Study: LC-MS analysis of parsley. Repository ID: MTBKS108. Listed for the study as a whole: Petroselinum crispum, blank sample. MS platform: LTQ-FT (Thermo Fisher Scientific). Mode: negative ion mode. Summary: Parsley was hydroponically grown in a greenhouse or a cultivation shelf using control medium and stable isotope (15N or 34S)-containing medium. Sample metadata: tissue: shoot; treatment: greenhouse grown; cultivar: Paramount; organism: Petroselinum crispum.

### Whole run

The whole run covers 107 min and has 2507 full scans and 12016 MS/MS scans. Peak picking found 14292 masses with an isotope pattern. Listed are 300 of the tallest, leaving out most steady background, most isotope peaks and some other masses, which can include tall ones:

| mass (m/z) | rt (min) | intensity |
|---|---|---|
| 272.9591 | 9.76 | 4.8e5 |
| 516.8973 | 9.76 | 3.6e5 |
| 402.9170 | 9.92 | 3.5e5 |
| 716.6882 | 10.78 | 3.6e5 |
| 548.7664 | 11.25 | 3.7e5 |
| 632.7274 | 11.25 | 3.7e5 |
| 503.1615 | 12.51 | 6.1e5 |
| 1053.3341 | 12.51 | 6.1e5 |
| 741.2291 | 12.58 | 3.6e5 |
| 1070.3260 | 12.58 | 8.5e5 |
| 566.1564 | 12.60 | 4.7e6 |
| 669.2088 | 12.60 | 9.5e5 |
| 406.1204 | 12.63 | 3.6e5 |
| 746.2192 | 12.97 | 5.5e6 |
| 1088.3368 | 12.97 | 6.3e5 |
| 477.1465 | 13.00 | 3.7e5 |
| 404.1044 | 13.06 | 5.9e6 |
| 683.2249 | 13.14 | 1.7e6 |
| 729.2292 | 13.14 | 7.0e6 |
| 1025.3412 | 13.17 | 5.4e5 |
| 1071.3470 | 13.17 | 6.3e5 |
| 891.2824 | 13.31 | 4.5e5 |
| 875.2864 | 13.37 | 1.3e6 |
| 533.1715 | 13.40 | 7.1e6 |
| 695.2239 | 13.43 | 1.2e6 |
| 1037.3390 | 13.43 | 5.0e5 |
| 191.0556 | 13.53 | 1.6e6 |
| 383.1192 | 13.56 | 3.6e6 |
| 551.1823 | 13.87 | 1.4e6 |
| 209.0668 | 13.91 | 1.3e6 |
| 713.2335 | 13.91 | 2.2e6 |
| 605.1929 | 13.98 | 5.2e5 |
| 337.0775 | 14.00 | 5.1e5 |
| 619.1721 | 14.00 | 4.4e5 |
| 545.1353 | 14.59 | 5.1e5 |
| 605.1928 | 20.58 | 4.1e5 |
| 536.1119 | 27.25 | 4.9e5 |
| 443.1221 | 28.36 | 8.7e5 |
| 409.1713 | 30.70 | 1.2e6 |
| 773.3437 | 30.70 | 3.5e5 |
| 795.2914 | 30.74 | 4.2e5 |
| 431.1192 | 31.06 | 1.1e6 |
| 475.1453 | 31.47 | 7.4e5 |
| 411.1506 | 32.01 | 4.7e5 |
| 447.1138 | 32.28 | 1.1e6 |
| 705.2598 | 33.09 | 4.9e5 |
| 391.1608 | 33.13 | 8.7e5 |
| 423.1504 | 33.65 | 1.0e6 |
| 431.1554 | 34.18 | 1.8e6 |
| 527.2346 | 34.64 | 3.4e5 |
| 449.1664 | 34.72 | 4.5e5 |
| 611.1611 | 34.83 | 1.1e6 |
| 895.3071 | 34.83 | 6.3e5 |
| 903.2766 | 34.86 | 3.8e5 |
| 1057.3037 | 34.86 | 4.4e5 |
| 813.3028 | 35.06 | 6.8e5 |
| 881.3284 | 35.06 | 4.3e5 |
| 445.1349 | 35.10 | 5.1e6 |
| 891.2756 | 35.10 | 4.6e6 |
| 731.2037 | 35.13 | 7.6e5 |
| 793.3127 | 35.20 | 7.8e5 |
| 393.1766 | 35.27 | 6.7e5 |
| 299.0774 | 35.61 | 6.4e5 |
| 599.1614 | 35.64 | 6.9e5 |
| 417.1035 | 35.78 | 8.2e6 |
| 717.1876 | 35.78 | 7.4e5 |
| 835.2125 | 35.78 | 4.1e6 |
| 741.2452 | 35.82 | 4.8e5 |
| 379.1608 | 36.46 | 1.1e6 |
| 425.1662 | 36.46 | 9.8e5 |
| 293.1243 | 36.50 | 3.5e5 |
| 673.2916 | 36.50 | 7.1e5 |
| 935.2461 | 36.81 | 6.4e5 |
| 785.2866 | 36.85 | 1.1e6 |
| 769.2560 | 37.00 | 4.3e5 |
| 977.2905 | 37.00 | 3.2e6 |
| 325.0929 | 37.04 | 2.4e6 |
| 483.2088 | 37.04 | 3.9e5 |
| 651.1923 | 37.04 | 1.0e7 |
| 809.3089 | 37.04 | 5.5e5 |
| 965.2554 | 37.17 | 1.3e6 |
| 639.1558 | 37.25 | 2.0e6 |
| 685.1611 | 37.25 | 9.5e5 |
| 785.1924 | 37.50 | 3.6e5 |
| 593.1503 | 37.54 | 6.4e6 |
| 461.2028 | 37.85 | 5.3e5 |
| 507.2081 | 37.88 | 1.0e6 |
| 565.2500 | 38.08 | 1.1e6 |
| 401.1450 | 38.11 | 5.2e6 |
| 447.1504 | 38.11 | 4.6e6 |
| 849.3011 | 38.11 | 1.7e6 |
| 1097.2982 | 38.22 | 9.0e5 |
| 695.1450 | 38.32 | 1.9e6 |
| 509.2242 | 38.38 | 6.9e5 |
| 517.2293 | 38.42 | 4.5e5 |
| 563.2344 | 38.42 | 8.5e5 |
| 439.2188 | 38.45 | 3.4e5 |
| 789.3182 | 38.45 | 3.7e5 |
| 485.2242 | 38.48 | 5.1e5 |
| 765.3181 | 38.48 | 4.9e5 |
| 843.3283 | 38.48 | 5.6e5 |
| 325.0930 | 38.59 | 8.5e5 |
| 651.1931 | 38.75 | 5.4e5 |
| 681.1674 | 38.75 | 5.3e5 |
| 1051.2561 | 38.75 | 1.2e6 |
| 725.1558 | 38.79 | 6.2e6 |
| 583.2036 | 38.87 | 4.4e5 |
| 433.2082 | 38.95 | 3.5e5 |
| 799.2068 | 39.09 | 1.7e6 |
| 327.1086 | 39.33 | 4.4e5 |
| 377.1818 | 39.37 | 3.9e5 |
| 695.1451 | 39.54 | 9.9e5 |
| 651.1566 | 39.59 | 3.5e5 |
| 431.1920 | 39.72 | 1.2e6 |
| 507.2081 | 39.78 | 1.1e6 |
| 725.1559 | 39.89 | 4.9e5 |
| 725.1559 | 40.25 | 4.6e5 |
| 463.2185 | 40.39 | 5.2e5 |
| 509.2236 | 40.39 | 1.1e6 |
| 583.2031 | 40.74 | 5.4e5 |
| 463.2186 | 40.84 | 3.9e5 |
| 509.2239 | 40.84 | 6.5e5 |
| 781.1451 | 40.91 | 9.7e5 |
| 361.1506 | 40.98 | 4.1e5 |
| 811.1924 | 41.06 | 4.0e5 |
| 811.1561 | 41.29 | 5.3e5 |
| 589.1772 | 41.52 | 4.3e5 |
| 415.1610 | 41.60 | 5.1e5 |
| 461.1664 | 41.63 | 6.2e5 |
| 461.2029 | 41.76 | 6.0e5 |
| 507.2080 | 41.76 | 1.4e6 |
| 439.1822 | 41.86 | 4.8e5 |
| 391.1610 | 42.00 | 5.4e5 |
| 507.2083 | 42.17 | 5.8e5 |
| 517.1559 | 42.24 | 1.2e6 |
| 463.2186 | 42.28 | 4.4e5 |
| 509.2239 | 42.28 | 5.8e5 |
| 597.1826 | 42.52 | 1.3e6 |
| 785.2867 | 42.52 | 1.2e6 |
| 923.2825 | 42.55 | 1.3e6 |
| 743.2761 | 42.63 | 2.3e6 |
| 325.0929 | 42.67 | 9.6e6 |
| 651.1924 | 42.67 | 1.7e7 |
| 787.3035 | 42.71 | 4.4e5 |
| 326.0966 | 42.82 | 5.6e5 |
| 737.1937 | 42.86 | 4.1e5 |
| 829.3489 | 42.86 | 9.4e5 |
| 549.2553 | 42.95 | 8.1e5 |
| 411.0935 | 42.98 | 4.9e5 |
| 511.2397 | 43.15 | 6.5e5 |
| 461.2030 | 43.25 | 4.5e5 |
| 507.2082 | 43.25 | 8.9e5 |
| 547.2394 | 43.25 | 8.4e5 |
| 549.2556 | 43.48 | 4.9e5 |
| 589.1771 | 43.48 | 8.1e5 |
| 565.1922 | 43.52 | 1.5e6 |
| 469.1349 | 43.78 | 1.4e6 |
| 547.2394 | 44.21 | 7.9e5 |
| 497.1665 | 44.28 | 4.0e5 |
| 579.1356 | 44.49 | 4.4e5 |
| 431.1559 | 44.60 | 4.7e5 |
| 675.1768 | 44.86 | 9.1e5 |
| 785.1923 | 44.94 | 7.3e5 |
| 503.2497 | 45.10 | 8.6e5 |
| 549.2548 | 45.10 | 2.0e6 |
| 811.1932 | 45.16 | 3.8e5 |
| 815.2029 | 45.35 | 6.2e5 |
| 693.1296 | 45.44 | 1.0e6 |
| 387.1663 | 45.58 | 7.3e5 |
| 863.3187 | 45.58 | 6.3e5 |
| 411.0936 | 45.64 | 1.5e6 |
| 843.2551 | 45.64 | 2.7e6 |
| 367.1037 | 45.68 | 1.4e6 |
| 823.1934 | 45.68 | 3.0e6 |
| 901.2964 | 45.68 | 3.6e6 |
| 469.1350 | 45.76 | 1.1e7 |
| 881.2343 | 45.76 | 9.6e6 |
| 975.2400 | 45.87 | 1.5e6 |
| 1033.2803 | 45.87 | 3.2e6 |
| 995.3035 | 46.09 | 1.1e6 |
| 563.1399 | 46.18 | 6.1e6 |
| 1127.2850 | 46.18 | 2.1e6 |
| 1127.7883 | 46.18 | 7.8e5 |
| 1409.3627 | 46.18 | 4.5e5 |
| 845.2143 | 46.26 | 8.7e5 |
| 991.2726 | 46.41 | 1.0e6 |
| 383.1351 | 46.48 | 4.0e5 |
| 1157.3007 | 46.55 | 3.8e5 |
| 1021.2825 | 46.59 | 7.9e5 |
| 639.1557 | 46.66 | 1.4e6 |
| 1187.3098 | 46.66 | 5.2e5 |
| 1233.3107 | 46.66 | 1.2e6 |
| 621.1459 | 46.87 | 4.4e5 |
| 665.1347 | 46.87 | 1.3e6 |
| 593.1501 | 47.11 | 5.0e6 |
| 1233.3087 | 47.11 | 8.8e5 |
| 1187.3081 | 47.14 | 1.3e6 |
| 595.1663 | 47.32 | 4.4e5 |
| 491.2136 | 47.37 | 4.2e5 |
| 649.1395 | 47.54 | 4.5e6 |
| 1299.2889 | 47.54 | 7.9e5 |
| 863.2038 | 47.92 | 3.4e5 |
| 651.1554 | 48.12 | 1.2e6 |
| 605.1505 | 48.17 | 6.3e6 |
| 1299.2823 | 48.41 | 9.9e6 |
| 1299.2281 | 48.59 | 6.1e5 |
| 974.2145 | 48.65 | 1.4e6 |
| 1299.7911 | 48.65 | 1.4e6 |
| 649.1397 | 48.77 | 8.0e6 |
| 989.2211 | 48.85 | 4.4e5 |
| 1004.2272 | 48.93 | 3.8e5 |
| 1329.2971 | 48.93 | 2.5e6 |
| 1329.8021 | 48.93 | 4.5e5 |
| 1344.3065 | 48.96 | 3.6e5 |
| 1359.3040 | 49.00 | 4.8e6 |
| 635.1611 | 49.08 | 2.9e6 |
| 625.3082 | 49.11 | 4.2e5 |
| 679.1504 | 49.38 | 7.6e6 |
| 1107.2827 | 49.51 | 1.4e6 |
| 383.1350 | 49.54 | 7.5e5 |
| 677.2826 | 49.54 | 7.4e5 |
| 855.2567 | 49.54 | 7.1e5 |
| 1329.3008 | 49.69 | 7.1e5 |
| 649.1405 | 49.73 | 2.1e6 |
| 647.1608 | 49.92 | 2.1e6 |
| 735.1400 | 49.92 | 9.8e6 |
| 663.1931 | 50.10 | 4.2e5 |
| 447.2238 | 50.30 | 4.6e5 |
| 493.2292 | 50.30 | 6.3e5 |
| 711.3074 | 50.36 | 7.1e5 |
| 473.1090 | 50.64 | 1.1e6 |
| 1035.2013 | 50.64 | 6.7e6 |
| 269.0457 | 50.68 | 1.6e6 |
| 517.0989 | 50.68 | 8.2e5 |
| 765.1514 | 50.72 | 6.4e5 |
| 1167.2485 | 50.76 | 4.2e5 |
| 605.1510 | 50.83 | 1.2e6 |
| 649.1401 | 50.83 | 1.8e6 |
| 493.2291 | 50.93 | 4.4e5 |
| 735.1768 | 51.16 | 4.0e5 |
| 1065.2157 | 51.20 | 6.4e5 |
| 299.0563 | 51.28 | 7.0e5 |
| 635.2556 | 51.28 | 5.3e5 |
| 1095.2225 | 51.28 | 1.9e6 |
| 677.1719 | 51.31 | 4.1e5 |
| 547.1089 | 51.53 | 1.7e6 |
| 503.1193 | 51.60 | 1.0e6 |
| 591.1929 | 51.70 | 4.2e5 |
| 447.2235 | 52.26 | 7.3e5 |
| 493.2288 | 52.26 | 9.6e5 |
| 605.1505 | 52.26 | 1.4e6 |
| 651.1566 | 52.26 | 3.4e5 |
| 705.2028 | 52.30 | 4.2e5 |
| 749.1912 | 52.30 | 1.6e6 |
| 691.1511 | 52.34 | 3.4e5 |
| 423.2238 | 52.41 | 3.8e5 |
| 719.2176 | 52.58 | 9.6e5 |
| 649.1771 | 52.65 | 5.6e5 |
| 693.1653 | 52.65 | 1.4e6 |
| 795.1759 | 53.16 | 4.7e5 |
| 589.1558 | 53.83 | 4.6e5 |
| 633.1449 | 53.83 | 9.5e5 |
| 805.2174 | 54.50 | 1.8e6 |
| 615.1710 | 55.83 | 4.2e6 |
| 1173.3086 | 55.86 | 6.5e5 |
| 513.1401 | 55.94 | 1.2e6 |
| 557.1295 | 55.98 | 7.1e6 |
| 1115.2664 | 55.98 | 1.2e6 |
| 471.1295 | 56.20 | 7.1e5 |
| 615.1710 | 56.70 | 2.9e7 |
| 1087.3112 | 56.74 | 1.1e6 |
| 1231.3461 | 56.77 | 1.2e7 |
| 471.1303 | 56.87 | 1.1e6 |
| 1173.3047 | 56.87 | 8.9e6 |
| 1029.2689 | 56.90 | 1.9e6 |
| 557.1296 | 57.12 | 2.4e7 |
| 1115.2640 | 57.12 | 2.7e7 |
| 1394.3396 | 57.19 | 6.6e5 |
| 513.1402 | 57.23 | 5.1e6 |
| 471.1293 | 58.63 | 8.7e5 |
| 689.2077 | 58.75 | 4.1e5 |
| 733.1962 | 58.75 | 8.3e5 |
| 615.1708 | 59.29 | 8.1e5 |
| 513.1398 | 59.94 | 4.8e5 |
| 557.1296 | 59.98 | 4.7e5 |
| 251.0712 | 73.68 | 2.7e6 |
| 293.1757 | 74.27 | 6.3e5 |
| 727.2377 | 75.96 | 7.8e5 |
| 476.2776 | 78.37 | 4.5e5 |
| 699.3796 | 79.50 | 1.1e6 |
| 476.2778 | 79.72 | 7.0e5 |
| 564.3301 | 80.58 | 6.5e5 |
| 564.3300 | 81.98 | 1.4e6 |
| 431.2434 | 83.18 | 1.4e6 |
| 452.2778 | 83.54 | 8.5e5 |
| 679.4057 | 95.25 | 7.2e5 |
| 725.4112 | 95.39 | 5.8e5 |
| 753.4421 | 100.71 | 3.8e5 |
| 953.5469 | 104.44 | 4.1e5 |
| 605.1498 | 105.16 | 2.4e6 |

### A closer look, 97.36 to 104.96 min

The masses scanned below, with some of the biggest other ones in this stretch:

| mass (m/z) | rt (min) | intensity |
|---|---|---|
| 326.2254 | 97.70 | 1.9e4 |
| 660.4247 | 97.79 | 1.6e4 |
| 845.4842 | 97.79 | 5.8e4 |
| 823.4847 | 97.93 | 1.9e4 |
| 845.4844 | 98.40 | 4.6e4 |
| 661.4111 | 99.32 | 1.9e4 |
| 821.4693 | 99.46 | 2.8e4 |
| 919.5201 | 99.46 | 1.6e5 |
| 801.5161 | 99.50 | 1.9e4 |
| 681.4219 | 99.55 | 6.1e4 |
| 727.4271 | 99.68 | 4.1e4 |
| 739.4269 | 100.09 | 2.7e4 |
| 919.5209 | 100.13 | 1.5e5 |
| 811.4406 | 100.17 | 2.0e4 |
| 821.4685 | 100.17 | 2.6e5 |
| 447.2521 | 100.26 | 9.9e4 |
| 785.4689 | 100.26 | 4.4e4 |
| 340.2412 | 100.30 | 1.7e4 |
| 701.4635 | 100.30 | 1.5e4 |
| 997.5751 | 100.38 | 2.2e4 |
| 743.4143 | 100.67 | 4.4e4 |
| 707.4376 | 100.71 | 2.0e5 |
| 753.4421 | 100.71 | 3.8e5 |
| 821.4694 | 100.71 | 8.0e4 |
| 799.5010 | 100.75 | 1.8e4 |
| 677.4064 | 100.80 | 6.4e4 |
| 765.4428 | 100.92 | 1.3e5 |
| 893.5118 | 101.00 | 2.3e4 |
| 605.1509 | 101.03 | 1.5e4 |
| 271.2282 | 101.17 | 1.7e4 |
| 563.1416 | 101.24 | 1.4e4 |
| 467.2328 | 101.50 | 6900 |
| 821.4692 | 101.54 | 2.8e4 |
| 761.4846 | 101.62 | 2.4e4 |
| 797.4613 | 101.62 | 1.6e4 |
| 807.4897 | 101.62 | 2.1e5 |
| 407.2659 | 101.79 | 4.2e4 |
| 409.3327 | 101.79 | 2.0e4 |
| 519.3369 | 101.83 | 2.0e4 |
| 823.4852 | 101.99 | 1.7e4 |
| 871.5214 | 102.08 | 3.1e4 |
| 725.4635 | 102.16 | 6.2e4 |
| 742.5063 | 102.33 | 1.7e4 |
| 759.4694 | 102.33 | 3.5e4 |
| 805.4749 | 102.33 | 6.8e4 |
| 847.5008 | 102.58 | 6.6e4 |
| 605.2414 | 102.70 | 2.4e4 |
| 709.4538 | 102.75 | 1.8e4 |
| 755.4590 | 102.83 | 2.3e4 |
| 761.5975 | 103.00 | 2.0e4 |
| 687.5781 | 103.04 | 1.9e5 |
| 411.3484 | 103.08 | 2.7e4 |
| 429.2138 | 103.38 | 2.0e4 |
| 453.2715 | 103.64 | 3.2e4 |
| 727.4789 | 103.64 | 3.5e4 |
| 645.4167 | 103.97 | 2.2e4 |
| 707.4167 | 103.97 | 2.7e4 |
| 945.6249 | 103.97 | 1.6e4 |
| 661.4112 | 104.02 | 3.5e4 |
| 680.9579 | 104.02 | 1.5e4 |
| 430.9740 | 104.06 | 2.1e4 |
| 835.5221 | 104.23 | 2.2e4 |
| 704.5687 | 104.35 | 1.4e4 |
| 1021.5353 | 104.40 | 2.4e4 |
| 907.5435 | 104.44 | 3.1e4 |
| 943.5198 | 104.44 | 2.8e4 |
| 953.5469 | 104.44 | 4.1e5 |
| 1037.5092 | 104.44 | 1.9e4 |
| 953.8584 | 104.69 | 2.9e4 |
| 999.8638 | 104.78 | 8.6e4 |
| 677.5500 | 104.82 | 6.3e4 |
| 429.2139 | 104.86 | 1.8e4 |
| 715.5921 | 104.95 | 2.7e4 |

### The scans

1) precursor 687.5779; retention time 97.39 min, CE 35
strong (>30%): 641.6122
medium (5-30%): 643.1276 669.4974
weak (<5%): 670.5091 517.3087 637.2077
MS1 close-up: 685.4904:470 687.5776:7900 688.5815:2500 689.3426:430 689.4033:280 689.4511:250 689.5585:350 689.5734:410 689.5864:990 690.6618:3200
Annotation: Best ion formula, uncertain: C40H79O8-. Some main peaks are unassigned, so the spectrum may be mixed.

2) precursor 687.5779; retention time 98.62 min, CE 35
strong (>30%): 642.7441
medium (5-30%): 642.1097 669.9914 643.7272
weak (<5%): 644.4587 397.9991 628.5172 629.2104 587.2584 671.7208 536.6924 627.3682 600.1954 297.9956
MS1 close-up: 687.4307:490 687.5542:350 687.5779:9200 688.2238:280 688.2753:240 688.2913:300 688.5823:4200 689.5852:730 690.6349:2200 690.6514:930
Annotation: Best ion formula, uncertain: C40H79O8-. Some main peaks are unassigned, so the spectrum may be mixed.

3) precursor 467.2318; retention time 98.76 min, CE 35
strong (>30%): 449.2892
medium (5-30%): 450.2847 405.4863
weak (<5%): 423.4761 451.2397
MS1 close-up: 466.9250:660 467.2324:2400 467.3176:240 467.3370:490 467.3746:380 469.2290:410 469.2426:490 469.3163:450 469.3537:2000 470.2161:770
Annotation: Best ion formula, uncertain: C21H39O9S-. Some main peaks are unassigned, so the spectrum may be mixed.

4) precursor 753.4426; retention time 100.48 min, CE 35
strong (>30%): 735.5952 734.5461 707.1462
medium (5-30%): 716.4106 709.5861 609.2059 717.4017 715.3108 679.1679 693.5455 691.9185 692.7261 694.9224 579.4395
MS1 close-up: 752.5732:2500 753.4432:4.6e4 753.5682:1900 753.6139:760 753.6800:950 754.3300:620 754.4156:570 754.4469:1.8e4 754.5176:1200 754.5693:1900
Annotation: Best ion formula, uncertain: C40H65O13-. This scan alone may not settle the call. Some main peaks are unassigned, so the spectrum may be mixed.

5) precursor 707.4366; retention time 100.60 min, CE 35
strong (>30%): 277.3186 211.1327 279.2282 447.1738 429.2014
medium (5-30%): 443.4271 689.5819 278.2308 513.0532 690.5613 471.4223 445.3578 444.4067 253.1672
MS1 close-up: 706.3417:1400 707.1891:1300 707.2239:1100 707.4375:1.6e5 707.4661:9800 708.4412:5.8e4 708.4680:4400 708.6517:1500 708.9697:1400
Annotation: Appears at about the same time as scan 4, and the two masses fit one molecule, C39H64O11, as [M+HCOO]- there and [M-H]- here. That would make the ion C39H63O11-.

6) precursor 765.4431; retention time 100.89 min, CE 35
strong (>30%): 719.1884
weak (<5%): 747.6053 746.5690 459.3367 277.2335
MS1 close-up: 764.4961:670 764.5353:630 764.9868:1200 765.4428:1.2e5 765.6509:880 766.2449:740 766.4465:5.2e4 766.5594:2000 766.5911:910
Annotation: Best ion formula, uncertain: C41H65O13-. This scan alone may not settle the call. Some main peaks are unassigned, so the spectrum may be mixed.

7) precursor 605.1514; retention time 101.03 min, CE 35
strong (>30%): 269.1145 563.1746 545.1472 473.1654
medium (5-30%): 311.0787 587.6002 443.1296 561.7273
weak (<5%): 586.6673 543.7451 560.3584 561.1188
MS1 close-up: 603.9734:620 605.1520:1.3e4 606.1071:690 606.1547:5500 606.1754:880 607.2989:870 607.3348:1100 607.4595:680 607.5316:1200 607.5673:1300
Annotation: The ion is C28H29O15-. This scan alone may not settle the call. Some main peaks are unassigned, so the spectrum may be mixed.

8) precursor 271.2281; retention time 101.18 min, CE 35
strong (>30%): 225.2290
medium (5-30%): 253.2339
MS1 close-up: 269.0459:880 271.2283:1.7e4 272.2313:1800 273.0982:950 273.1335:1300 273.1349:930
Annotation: The ion is C16H31O3-. This scan alone may not settle the call. Some main peaks are unassigned, so the spectrum may be mixed.

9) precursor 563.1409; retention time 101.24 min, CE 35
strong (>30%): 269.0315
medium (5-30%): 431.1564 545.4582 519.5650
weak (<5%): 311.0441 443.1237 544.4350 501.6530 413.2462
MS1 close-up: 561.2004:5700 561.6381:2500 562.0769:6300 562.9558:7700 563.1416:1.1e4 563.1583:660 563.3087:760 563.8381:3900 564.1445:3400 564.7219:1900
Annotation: Best ion formula, uncertain: C26H27O14-. This scan alone may not settle the call. Confidence 0.70. The spectrum may be mixed.
Assigned peaks: 269.0315 = C11H9O8-

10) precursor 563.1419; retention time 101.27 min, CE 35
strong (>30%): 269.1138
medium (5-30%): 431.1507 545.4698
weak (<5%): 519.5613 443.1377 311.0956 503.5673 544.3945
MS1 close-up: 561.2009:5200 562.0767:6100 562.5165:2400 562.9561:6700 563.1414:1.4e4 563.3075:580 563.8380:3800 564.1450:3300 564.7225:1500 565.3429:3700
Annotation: The ion is C26H27O14-. This scan alone may not settle the call. Some main peaks are unassigned, so the spectrum may be mixed.

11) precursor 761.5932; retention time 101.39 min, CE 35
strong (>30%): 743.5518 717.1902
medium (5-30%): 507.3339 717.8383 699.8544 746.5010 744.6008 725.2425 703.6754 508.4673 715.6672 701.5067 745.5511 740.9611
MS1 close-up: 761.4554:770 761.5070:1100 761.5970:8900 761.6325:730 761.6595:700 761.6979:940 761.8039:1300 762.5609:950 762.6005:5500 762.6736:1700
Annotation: Best ion formula, uncertain: C46H81O8-. Some main peaks are unassigned, so the spectrum may be mixed.

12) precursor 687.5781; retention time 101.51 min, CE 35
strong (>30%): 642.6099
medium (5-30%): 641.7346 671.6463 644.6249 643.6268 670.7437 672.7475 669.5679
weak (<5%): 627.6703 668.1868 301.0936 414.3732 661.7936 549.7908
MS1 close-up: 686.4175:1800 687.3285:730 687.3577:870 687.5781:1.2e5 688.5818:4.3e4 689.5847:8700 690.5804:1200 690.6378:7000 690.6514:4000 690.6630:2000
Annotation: Best ion formula, uncertain: C40H79O8-. Some main peaks are unassigned, so the spectrum may be mixed.

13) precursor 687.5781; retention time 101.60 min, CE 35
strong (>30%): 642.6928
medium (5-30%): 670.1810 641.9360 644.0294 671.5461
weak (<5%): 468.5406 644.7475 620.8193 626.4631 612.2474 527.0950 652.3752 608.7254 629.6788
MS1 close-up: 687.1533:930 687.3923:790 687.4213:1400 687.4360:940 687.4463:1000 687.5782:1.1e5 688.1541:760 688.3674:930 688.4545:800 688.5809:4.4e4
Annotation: Likely inorganic or metal-containing ion. This scan alone may not settle the call. Confidence 0.78.

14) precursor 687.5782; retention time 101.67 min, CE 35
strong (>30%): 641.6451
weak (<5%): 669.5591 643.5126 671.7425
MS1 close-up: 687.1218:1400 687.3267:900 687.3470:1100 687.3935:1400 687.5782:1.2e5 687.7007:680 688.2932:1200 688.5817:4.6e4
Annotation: Likely inorganic or metal-containing ion. This scan alone may not settle the call. Confidence 0.78.

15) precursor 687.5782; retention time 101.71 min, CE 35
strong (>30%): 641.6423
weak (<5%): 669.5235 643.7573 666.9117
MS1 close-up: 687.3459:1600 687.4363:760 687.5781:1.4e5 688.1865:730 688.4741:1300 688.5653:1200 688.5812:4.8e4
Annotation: Likely inorganic or metal-containing ion. Confidence 0.65.

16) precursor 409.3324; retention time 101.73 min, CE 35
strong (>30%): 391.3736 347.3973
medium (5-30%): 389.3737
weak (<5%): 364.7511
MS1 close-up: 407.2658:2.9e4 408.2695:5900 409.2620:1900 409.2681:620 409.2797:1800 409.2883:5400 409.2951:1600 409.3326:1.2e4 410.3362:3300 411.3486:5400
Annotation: Best ion formula, uncertain: C25H45O4-. This scan alone may not settle the call. Some main peaks are unassigned, so the spectrum may be mixed.

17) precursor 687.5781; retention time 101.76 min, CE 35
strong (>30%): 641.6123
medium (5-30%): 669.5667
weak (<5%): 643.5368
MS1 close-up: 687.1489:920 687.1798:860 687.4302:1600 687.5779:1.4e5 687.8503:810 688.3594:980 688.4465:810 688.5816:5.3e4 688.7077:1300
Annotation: Likely inorganic or metal-containing ion. Confidence 0.80.

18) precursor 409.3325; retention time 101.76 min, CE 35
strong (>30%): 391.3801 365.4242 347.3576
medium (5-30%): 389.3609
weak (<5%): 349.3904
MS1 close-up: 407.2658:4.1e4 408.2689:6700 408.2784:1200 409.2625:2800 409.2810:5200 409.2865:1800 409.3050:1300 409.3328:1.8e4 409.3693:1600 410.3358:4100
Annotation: Best ion formula, uncertain: C25H45O4-. This scan alone may not settle the call. Some main peaks are unassigned, so the spectrum may be mixed.

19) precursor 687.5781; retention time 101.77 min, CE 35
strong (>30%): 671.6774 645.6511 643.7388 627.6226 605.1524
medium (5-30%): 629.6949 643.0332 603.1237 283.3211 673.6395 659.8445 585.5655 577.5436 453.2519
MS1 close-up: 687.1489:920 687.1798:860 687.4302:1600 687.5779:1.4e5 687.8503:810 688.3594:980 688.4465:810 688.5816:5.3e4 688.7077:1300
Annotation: Likely inorganic or metal-containing ion. This scan alone may not settle the call. Confidence 0.78.

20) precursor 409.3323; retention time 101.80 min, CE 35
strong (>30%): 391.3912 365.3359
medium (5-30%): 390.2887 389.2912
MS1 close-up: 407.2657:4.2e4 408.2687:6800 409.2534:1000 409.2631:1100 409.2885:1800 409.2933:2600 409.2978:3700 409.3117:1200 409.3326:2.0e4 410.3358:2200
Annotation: Best ion formula, uncertain: C25H45O4-. Some main peaks are unassigned, so the spectrum may be mixed.

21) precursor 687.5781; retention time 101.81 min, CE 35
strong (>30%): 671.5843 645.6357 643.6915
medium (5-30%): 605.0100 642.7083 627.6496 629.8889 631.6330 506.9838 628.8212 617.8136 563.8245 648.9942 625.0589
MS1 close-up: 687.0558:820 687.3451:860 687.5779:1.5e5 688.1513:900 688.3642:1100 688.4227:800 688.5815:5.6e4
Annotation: Best ion formula, uncertain: C40H79O8-. Some main peaks are unassigned, so the spectrum may be mixed.

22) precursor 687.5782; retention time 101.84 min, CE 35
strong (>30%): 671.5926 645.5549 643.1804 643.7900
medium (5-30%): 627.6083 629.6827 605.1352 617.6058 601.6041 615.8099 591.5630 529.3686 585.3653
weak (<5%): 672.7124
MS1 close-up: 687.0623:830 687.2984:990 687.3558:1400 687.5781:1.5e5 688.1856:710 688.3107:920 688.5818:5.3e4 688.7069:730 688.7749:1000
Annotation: Likely inorganic or metal-containing ion. This scan alone may not settle the call. Confidence 0.78.

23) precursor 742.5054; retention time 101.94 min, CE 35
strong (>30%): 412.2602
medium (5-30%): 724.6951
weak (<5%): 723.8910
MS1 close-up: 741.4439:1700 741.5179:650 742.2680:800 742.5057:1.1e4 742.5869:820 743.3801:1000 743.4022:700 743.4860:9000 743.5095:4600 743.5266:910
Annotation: Ranked ion formulas (unconfirmed): C47H68NO6-, score 0.27.

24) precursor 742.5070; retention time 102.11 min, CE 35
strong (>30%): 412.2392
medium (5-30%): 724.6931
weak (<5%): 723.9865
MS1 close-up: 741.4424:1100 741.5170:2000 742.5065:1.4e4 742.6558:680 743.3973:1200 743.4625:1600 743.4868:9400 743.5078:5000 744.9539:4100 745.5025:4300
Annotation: Ranked ion formulas (unconfirmed): C47H68NO6-, score 0.08.

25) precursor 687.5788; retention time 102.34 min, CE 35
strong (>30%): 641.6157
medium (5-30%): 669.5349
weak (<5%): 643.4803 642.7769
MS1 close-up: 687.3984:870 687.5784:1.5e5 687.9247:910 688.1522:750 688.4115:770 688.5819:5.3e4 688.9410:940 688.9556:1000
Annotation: Likely inorganic or metal-containing ion. Confidence 0.65.

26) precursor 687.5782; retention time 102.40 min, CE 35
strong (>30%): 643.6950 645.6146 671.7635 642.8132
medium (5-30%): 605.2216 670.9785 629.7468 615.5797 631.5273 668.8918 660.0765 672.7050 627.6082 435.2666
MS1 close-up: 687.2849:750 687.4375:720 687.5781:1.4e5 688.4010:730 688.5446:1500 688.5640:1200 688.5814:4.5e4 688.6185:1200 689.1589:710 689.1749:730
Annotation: Likely inorganic or metal-containing ion. Confidence 0.65.

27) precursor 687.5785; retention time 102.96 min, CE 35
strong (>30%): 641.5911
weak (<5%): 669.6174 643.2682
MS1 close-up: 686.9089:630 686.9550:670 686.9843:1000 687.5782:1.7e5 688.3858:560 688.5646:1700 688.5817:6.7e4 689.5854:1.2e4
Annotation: Likely inorganic or metal-containing ion. Confidence 0.65.

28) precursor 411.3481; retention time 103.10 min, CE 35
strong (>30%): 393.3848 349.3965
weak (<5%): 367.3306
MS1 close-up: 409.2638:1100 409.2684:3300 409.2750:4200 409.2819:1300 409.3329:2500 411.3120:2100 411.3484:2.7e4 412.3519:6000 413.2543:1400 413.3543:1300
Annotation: Best ion formula, uncertain: C25H47O4-. Some main peaks are unassigned, so the spectrum may be mixed.

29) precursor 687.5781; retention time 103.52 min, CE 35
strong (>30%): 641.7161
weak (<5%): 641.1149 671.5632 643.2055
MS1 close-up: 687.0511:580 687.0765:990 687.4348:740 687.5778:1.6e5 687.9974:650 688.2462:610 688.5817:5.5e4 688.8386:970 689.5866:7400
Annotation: Likely inorganic or metal-containing ion. This scan alone may not settle the call. Confidence 0.78.

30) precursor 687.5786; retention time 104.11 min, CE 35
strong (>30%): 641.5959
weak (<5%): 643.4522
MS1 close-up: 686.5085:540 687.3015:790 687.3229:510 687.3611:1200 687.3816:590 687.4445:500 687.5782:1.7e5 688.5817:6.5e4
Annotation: Likely inorganic or metal-containing ion. This scan alone may not settle the call. Confidence 0.78.

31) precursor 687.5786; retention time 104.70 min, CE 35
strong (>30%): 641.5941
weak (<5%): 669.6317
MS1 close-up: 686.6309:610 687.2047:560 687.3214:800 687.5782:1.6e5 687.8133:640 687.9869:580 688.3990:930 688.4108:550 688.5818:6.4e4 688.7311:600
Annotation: Likely inorganic or metal-containing ion. Confidence 0.65.

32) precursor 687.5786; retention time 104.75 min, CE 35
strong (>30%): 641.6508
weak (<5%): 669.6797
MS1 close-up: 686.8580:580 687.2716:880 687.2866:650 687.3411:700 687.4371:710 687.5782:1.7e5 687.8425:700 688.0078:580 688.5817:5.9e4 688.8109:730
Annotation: Likely inorganic or metal-containing ion. Confidence 0.65.

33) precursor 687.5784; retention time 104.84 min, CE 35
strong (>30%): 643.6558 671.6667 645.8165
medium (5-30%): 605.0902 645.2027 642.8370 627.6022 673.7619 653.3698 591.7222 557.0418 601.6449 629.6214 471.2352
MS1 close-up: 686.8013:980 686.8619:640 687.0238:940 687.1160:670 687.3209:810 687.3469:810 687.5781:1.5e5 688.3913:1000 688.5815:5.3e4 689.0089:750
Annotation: Likely inorganic or metal-containing ion. Confidence 0.65.

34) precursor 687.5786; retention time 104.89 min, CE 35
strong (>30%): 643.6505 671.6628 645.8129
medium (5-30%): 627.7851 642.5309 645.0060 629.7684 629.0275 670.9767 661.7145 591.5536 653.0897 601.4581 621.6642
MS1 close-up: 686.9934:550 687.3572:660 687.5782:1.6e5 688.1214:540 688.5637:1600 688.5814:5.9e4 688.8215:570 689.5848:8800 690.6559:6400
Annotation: Likely inorganic or metal-containing ion. Confidence 0.65.

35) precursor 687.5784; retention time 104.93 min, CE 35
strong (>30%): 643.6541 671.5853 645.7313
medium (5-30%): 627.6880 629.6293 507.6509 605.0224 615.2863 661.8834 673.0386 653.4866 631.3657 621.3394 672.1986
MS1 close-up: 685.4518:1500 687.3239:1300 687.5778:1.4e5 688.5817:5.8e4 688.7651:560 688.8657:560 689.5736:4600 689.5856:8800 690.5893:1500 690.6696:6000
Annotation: Likely inorganic or metal-containing ion. This scan alone may not settle the call. Confidence 0.78.

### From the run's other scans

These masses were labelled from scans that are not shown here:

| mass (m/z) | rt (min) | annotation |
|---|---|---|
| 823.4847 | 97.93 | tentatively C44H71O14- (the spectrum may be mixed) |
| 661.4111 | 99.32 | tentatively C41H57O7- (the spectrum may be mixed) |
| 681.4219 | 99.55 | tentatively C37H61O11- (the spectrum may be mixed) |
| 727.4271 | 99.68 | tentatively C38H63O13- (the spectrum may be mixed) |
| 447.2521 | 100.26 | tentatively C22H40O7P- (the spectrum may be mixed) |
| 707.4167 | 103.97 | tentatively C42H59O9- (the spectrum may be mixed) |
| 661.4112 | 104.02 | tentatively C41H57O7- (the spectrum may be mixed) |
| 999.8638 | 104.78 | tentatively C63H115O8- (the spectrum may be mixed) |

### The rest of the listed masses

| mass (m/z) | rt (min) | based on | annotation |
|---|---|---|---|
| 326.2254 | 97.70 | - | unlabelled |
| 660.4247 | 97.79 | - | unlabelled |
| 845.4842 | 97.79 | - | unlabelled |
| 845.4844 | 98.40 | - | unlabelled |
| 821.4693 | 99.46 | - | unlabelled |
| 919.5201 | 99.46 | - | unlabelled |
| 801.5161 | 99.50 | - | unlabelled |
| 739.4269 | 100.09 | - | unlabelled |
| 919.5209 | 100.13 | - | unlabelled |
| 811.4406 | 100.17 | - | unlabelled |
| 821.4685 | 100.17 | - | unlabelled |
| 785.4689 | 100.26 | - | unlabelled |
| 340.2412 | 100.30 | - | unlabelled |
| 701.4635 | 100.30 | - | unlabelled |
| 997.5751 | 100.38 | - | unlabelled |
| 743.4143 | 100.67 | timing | probably [M+Cl]- of the molecule that gives 707.4376 (tentatively C39H64O11) |
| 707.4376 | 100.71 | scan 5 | tentatively C39H63O11- (the spectrum may be mixed), which with 753.4421 and 743.4143 fits [M-H]- of C39H64O11 |
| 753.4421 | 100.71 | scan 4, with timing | probably [M+HCOO]- of the molecule that gives 707.4376 (tentatively C39H64O11) |
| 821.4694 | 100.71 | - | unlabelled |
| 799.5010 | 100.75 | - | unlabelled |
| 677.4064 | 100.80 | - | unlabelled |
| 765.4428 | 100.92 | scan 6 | tentatively C41H65O13- (the spectrum may be mixed) |
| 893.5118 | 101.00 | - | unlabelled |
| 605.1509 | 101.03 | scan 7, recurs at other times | probably C28H29O15- (the spectrum may be mixed) (perhaps background, or a peak's tail) |
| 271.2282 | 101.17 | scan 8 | probably C16H31O3- (the spectrum may be mixed) |
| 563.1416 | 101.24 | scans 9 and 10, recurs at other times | tentatively C26H27O14- (the spectrum may be mixed) (perhaps background, or a peak's tail) |
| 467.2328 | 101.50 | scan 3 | tentatively C21H39O9S- (the spectrum may be mixed) |
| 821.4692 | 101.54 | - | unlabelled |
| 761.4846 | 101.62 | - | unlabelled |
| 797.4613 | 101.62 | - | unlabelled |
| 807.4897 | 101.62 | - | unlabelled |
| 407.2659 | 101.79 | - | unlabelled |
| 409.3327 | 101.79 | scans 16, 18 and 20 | tentatively C25H45O4- (the spectrum may be mixed) |
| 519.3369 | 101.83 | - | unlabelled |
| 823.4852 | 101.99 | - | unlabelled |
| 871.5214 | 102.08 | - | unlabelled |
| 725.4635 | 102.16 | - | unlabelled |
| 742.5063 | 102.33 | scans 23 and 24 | unlabelled |
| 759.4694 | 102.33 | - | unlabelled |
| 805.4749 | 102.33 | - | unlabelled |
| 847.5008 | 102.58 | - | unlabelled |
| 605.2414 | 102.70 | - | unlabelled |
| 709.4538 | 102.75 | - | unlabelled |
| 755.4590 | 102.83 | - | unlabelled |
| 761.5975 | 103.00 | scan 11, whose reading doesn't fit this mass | unlabelled |
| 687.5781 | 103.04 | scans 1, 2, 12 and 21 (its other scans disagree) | tentatively C40H79O8- (the spectrum may be mixed) |
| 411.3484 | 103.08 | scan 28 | tentatively C25H47O4- (the spectrum may be mixed) |
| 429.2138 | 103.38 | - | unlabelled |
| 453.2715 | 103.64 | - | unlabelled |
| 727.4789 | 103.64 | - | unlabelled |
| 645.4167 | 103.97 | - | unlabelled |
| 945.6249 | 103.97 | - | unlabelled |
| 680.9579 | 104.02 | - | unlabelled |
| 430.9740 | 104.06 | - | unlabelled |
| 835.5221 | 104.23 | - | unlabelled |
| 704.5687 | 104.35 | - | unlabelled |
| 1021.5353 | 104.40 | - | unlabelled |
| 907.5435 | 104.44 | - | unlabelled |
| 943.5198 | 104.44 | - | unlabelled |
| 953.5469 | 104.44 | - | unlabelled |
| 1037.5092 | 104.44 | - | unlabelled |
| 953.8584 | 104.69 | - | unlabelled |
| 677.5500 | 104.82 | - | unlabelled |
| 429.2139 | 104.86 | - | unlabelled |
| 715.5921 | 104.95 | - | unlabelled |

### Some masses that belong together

- At 100.71 min, 3 masses probably come from one molecule, C39H64O11: 707.4376 [M-H]-, 753.4421 [M+HCOO]- and 743.4143 [M+Cl]-.